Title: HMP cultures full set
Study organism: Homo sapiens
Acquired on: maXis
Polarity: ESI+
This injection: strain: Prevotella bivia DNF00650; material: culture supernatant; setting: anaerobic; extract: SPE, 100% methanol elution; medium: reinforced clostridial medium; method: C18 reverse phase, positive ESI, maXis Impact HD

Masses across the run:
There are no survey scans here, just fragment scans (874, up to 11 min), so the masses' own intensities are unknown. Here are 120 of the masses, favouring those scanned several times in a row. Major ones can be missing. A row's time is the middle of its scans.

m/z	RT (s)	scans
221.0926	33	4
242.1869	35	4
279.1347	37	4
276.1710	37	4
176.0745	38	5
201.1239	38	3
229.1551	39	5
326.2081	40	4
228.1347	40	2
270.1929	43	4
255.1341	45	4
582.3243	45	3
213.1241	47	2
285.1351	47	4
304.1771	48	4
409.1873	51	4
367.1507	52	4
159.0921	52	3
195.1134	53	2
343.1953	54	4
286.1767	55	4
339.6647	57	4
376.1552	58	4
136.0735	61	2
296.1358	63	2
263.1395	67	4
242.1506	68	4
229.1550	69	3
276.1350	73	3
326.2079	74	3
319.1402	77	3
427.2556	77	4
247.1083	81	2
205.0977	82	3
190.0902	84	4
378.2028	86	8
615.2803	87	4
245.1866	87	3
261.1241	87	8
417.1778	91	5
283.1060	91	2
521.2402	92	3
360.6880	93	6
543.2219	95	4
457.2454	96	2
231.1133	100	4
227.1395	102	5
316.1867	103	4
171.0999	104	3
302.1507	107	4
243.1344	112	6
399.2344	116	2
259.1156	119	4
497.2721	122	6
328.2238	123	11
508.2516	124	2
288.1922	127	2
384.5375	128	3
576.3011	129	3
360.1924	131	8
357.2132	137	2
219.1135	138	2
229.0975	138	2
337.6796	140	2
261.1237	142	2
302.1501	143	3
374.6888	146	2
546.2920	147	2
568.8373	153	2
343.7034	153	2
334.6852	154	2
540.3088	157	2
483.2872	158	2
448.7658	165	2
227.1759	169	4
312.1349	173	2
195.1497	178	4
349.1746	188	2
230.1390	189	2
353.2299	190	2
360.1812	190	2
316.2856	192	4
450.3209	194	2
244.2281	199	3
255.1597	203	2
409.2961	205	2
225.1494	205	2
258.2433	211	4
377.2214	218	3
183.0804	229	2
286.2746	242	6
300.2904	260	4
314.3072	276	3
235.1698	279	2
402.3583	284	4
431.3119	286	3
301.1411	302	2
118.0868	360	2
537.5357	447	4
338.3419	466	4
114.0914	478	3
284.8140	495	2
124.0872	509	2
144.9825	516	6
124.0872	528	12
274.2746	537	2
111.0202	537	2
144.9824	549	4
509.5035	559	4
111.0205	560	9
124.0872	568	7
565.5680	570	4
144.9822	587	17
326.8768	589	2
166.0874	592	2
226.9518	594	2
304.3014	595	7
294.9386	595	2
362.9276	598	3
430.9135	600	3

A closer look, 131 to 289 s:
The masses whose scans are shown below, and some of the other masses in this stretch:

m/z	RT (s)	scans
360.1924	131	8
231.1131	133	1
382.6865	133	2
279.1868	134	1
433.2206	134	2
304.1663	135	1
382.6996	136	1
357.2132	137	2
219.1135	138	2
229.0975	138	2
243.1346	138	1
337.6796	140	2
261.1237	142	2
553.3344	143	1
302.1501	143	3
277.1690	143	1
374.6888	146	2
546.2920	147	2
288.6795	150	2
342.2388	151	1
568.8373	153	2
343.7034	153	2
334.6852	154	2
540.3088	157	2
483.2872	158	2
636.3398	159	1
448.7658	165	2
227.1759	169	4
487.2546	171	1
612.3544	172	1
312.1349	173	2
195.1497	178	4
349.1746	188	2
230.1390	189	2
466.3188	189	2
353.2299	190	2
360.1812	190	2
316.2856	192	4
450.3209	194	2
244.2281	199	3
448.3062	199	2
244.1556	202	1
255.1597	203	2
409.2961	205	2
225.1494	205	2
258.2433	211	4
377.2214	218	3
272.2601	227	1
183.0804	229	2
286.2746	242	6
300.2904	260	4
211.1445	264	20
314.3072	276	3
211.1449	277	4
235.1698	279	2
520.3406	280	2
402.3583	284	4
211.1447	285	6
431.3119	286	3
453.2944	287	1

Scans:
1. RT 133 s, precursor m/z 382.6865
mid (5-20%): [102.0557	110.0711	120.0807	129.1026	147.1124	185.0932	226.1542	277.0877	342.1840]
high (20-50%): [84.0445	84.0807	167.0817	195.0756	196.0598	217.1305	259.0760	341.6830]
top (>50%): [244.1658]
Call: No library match. No formula scored well. Fragments with one fitting formula: 129.1026 C6H13N2O+, 120.0807 C8H10N+, 102.0557 C4H8NO2+, 84.0807 C5H10N+, 84.0445 C4H6NO+. Commonly read as 120.0807 (phenylalanine immonium), 84.0807 (lysine or pipecolate immonium), 84.0445 (glutamate or glutamine fragment), though other structures fit.

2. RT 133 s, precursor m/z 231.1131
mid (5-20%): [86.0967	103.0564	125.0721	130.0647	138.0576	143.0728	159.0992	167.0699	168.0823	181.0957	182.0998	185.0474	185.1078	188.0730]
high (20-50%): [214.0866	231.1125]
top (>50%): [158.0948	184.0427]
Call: Likely formula C13H14N2O2 ([M+H]+, ion C13H15N2O2+).

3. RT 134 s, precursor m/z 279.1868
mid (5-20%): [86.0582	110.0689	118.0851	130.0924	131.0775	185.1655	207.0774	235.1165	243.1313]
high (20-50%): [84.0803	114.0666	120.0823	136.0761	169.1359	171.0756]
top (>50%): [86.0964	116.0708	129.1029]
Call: Best ion formula, uncertain: C19H23N2+. A better scan would help confirm this. Some main peaks are unassigned, so the spectrum may be mixed.

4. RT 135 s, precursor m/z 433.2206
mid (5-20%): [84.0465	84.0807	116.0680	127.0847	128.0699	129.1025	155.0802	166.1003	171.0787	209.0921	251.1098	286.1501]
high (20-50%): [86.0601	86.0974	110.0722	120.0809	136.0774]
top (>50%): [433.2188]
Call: Likely formula C20H28N6O5 ([M+H]+, ion C20H29N6O5+). A better scan would help confirm this. Confidence 0.85.
Chance of each structure: N=C(N)NCCCC(NC(=O)C1CCC(=O)N1)C(=O)NC(Cc1ccccc1)C(=O)O as [M+H]+ (in silico) 11%; Glu-Arg-Phe, NC(N)=NCCCC(NC(=O)C(N)CCC(=O)O)C(=O)NC(Cc1ccccc1)C(=O)O as [M+H-H2O]+ 3%; something else 86%
Fragment ions: m/z 433.2188 C20H29N6O5+ (precursor); m/z 286.1501 C11H20N5O4+; m/z 251.1098 C6H15N6O5+; m/z 209.0921 C10H13N2O3+; m/z 155.0802 C7H11N2O2+; m/z 129.1025 C6H13N2O+; m/z 128.0699 C6H10NO2+; m/z 120.0809 C8H10N+; m/z 86.0974 C5H12N+; m/z 86.0601 C4H8NO+; m/z 84.0807 C5H10N+

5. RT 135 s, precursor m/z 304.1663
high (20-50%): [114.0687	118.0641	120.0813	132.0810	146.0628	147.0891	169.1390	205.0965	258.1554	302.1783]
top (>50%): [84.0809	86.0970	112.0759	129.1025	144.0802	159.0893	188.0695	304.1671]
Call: Tentatively Val-trp, CC(C)C(N)C(=O)NC(Cc1c[nH]c2ccccc12)C(=O)O or a related isomer (C16H21N3O3, [M+H]+). Confidence 0.54.
Chance of each structure for C16H21N3O3 [M+H]+: Val-trp, CC(C)C(N)C(=O)NC(Cc1c[nH]c2ccccc12)C(=O)O 32%; 2-(2-aminopentanoylamino)-3-(1H-indol-3-yl)propanoic acid, CCCC(N)C(=O)NC(Cc1c[nH]c2ccccc12)C(=O)O 13%; tryptophylvaline, CC(C)C(NC(=O)C(N)Cc1c[nH]c2ccccc12)C(=O)O 5%; NCCCCC(=O)NC(Cc1c[nH]c2ccccc12)C(=O)O (in silico) 4%; something else 46%
Fragment ions: m/z 304.1671 C16H22N3O3+ (precursor); m/z 205.0965 C11H13N2O2+; m/z 188.0695 C11H10NO2+; m/z 144.0802 C10H10N+; m/z 132.0810 C9H10N+; m/z 129.1025 C6H13N2O+; m/z 120.0813 C8H10N+; m/z 118.0641 C8H8N+; m/z 112.0759 C6H10NO+; m/z 86.0970 C5H12N+; m/z 84.0809 C5H10N+

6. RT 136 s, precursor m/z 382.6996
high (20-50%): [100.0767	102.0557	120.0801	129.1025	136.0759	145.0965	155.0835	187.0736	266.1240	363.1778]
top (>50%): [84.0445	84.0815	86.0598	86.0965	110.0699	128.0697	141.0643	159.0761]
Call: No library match. No formula scored well. Fragments with one fitting formula: 136.0759 C8H10NO+, 129.1025 C6H13N2O+, 120.0801 C8H10N+, 102.0557 C4H8NO2+, 86.0965 C5H12N+, 86.0598 C4H8NO+, 84.0815 C5H10N+, 84.0445 C4H6NO+. Commonly read as 136.0759 (tyrosine immonium), 120.0801 (phenylalanine immonium), 86.0965 (leucine or isoleucine immonium), though other structures fit.

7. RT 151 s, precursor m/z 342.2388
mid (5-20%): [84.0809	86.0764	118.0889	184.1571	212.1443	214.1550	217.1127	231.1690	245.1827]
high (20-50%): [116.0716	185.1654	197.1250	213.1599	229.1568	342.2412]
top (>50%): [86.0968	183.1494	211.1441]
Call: Likely formula C17H31N3O4 ([M+H]+, ion C17H32N3O4+). Confidence 0.99.
Fragment ions: m/z 342.2412 C17H32N3O4+ (precursor); m/z 231.1690 C11H23N2O3+; m/z 214.1550 C10H20N3O2+; m/z 213.1599 C11H21N2O2+; m/z 212.1443 C15H18N+; m/z 211.1441 C11H19N2O2+; m/z 185.1654 C10H21N2O+; m/z 183.1494 C10H19N2O+; m/z 86.0968 C5H12N+; m/z 84.0809 C5H10N+

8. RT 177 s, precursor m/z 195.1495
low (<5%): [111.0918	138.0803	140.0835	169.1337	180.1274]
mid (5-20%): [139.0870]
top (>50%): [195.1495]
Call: Composition C11H19N2O+; not identified further. Confidence 1.00.
Fragment ions: m/z 195.1495 C11H19N2O+ (precursor); m/z 139.0870 C7H11N2O+; m/z 111.0918 C6H11N2+

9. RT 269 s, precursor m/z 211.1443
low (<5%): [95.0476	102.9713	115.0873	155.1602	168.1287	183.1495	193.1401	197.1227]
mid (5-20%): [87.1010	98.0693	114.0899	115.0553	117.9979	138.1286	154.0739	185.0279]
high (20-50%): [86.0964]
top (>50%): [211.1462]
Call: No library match. No formula scored well. Neutral losses: CO to 183.1495. Fragments with one fitting formula: 115.0873 C5H11N2O+, 86.0964 C5H12N+. Commonly read as 86.0964 (leucine or isoleucine immonium), though other structures fit.

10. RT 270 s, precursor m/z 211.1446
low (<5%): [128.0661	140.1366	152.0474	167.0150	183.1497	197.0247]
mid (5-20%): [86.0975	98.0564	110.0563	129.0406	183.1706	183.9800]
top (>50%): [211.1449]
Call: Likely formula C11H18N2O2 ([M+H]+, ion C11H19N2O2+).

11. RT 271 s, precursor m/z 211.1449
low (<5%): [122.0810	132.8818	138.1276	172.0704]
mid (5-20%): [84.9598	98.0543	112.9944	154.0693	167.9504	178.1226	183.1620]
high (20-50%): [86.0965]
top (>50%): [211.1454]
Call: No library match. No formula scored well. Fragments with one fitting formula: 138.1276 C9H16N+, 86.0965 C5H12N+. Commonly read as 86.0965 (leucine or isoleucine immonium), though other structures fit.

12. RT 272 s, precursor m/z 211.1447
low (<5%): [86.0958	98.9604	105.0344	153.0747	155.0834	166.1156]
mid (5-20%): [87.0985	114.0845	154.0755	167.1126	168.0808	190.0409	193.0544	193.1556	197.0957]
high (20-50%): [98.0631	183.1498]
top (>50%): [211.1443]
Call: Likely formula C11H18N2O2 ([M+H]+, ion C11H19N2O2+).

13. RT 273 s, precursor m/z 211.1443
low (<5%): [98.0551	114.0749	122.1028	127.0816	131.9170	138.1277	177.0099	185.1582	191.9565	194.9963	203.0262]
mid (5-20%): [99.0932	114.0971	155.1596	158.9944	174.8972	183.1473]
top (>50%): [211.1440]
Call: Best ion formula, uncertain: C11H19N2O2+.

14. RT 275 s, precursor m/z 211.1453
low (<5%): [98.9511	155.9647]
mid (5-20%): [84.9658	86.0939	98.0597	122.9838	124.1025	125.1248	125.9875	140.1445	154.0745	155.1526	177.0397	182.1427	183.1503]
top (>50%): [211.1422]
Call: Composition C11H19N2O2+; not identified further. A better scan would help confirm this.

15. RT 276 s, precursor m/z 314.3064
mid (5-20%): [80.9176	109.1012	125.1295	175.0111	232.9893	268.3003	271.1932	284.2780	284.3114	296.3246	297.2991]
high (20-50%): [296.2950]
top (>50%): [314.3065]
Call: Likely formula C19H39NO2 ([M+H]+, ion C19H40NO2+).

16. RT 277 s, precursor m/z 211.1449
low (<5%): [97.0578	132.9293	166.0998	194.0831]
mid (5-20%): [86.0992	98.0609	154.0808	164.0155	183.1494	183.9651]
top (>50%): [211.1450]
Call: Likely formula C11H18N2O2 ([M+H]+, ion C11H19N2O2+).

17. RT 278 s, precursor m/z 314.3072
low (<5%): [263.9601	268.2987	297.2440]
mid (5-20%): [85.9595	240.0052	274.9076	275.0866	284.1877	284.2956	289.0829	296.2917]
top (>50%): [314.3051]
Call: Composition C19H40NO2+; not identified further. A better scan would help confirm this.

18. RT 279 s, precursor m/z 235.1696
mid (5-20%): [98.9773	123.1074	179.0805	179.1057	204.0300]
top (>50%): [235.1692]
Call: Likely formula C15H22O2 ([M+H]+, ion C15H23O2+).

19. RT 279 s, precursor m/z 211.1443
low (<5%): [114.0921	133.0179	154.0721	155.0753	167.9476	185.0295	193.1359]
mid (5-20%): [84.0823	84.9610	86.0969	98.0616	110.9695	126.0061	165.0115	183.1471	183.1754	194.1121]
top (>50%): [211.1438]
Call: Composition C11H19N2O2+; not identified further.

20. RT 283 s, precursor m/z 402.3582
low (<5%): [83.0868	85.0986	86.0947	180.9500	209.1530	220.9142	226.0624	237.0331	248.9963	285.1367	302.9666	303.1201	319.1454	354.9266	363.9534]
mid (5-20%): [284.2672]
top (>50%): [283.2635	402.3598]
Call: Best ion formula, uncertain: C23H48NO4+. A better scan would help confirm this. Confidence 0.75.
Fragment ions: m/z 402.3598 C23H48NO4+ (precursor); m/z 283.2635 C18H35O2+

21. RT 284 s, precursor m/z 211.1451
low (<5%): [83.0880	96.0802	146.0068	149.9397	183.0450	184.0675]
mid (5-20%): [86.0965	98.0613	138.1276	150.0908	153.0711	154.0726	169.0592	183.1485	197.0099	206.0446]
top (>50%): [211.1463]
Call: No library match. No formula scored well. Fragments with one fitting formula: 138.1276 C9H16N+, 96.0802 C6H10N+, 86.0965 C5H12N+. Commonly read as 86.0965 (leucine or isoleucine immonium), though other structures fit.

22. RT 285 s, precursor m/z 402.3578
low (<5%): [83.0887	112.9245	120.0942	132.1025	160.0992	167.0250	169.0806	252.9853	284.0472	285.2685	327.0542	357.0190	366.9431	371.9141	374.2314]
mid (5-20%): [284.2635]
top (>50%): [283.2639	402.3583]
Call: Composition C23H48NO4+; not identified further. A better scan would help confirm this. Confidence 0.91.
Fragment ions: m/z 402.3583 C23H48NO4+ (precursor); m/z 283.2639 C18H35O2+

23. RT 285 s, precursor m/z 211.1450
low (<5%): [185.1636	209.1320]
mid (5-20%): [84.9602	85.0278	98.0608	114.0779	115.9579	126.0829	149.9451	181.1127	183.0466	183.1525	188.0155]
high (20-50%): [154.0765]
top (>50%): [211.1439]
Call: Best ion formula, uncertain: C11H19N2O2+.

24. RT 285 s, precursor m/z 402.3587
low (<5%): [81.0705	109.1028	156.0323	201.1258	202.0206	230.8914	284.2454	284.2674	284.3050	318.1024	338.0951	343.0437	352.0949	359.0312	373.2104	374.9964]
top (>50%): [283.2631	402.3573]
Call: Best ion formula, uncertain: C23H48NO4+. Confidence 0.60.
Fragment ions: m/z 402.3573 C23H48NO4+ (precursor); m/z 283.2631 C18H35O2+

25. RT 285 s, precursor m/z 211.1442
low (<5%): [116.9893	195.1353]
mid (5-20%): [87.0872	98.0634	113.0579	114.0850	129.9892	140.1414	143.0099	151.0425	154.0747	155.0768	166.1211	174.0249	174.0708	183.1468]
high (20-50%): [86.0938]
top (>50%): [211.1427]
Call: Composition C11H19N2O2+; not identified further. A better scan would help confirm this.

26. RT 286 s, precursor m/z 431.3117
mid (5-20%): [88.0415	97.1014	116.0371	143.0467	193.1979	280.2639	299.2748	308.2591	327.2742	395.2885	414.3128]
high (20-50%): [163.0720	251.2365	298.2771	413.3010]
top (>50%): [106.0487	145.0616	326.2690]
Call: Likely formula C22H42N2O6 ([M+H]+, ion C22H43N2O6+). Confidence 0.97.
Chance of each structure for C22H42N2O6 [M+H]+: N-3-hydroxy-13-methyl-hexadecanoyl glycyl-serine, CC(C)CCCCCCCCCCCC(O)CC(=O)NCC(=O)NC(CO)C(=O)O 46%; CCCCCCCCCCCCCCC(O)CC(=O)NCC(=O)NC(CO)C(=O)O (in silico) 4%; something else 50%
Fragment ions: m/z 413.3010 C22H41N2O5+; m/z 395.2885 C22H39N2O4+; m/z 326.2690 C19H36NO3+; m/z 308.2591 C19H34NO2+; m/z 280.2639 C18H34NO+; m/z 251.2365 C17H31O+; m/z 163.0720 C5H11N2O4+; m/z 106.0487 C3H8NO3+; m/z 97.1014 C7H13+

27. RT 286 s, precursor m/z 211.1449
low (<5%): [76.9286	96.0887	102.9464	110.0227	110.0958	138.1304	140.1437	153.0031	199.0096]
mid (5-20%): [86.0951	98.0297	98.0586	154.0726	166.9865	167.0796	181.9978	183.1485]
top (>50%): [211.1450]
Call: Tentatively Cyclo(proline-leucine), CC(C)CC1NC(=O)C2CCCN2C1=O or a related isomer (C11H18N2O2, [M+H]+).

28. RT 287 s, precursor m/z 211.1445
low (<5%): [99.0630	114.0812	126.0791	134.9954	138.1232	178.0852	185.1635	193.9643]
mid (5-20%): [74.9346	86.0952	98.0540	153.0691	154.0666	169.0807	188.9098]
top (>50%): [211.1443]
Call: Likely formula C11H18N2O2 ([M+H]+, ion C11H19N2O2+).

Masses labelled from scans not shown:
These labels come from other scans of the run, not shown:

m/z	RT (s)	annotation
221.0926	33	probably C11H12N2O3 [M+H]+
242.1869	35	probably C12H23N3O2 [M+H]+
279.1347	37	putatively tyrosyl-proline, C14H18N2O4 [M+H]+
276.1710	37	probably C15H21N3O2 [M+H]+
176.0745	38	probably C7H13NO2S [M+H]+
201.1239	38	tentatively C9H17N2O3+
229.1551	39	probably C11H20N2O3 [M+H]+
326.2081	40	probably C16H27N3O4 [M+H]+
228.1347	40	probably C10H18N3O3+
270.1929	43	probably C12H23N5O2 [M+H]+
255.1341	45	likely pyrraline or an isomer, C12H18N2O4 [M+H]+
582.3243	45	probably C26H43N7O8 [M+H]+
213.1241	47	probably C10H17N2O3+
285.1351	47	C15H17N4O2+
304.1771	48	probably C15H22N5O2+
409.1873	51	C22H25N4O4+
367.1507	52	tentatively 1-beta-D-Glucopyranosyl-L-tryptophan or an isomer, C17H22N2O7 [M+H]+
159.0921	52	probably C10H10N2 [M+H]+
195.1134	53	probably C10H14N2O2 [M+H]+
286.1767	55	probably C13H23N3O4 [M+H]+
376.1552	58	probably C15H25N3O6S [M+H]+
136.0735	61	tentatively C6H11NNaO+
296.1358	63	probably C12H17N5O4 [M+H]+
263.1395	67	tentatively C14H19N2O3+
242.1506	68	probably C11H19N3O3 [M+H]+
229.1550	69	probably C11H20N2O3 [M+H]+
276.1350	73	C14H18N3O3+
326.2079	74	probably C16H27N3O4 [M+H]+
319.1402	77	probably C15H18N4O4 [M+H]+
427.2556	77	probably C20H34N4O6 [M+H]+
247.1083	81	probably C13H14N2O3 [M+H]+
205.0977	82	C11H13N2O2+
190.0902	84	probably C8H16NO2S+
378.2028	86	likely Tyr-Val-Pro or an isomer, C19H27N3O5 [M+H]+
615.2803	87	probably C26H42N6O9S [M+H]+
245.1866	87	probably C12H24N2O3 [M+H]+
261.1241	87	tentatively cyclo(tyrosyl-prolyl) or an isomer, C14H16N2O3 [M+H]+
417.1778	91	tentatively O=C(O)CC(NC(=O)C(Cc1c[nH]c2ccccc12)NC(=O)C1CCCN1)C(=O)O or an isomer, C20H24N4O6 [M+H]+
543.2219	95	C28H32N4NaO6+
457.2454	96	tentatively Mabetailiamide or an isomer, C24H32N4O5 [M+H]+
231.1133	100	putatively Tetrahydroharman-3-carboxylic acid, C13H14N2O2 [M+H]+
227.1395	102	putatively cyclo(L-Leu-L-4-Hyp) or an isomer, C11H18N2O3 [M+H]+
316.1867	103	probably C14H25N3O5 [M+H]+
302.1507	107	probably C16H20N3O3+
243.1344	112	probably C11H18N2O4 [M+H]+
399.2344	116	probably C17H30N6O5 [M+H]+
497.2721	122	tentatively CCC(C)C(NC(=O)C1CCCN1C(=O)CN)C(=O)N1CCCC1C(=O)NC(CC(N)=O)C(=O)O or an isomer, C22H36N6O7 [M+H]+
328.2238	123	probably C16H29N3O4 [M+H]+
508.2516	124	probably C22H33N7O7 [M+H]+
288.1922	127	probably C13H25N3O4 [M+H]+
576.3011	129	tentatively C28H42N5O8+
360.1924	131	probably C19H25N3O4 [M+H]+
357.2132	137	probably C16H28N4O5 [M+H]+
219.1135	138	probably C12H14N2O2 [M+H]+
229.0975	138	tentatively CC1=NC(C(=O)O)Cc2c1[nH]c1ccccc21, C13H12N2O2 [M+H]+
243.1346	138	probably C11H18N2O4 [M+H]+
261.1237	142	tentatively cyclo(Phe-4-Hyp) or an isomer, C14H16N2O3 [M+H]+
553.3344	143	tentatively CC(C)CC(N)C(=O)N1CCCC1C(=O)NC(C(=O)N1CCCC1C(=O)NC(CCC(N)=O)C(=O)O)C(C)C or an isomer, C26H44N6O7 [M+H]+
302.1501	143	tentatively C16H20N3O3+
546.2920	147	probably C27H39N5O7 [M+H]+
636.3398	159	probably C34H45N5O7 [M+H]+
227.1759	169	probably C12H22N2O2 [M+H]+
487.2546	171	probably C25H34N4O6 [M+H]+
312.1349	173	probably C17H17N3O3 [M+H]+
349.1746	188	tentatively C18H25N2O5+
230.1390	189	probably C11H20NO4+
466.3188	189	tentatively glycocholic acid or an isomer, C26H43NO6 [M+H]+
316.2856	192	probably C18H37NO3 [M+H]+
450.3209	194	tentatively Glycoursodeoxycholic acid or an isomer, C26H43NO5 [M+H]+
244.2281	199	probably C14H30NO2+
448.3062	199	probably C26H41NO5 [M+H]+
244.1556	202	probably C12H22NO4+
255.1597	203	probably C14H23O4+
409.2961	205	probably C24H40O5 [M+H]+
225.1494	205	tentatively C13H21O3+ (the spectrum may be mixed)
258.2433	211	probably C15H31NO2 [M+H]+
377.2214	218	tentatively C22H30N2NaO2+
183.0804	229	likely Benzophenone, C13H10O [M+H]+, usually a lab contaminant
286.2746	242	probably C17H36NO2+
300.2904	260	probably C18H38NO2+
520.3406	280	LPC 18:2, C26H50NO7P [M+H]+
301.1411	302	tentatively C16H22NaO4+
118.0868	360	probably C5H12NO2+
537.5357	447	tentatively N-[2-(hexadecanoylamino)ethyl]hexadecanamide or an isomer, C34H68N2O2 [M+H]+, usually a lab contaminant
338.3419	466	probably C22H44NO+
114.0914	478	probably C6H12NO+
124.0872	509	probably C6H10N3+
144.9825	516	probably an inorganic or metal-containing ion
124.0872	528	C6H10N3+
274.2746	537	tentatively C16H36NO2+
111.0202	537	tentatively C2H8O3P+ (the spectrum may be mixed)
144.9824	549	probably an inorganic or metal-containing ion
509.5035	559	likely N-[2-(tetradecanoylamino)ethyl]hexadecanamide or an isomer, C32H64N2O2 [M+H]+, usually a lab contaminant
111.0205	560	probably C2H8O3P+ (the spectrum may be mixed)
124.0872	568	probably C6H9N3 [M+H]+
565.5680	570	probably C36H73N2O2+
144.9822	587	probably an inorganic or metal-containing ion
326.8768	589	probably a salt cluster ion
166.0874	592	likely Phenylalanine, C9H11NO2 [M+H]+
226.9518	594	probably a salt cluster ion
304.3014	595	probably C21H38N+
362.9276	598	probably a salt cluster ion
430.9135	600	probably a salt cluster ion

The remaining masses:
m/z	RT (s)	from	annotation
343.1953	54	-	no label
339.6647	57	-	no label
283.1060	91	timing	probably [M+Na]+ of the molecule that gives 261.1241 (tentatively cyclo(tyrosyl-prolyl) or an isomer)
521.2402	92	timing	probably [2M+H]+ of the molecule that gives 261.1241 (tentatively cyclo(tyrosyl-prolyl) or an isomer)
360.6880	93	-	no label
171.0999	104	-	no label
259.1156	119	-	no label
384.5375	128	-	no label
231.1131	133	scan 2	probably C13H14N2O2 [M+H]+
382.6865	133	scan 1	no label
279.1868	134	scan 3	tentatively C19H23N2+ (the spectrum may be mixed)
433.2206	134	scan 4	probably C20H28N6O5 [M+H]+
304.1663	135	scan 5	tentatively Val-trp or an isomer, C16H21N3O3 [M+H]+
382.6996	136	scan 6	no label
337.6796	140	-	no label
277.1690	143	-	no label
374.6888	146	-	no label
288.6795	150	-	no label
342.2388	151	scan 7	probably C17H31N3O4 [M+H]+
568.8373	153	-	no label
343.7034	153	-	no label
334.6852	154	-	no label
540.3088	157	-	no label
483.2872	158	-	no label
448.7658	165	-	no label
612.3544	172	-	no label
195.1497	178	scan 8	C11H19N2O+
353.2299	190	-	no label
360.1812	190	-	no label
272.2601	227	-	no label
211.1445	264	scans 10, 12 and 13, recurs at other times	probably C11H18N2O2 [M+H]+ (perhaps background, or a peak's tail)
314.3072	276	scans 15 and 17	probably C19H39NO2 [M+H]+
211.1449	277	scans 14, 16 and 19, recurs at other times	probably C11H18N2O2 [M+H]+ (perhaps background, or a peak's tail)
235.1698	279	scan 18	probably C15H22O2 [M+H]+
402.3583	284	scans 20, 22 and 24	tentatively C23H48NO4+
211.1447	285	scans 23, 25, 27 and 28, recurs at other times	tentatively Cyclo(proline-leucine) or an isomer, C11H18N2O2 [M+H]+ (perhaps background, or a peak's tail)
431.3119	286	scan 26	probably C22H42N2O6 [M+H]+
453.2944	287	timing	probably [M+Na]+ of the molecule that gives 431.3119 (C22H42N2O6)
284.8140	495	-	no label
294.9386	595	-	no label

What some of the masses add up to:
- At 87 s, 3 masses probably come from one molecule, tentatively cyclo(tyrosyl-prolyl) or an isomer (C14H16N2O3): 261.1241 [M+H]+, 283.1060 [M+Na]+ and 521.2402 [2M+H]+.
- At 286 s, 2 masses probably come from one molecule, C22H42N2O6: 431.3119 [M+H]+ and 453.2944 [M+Na]+.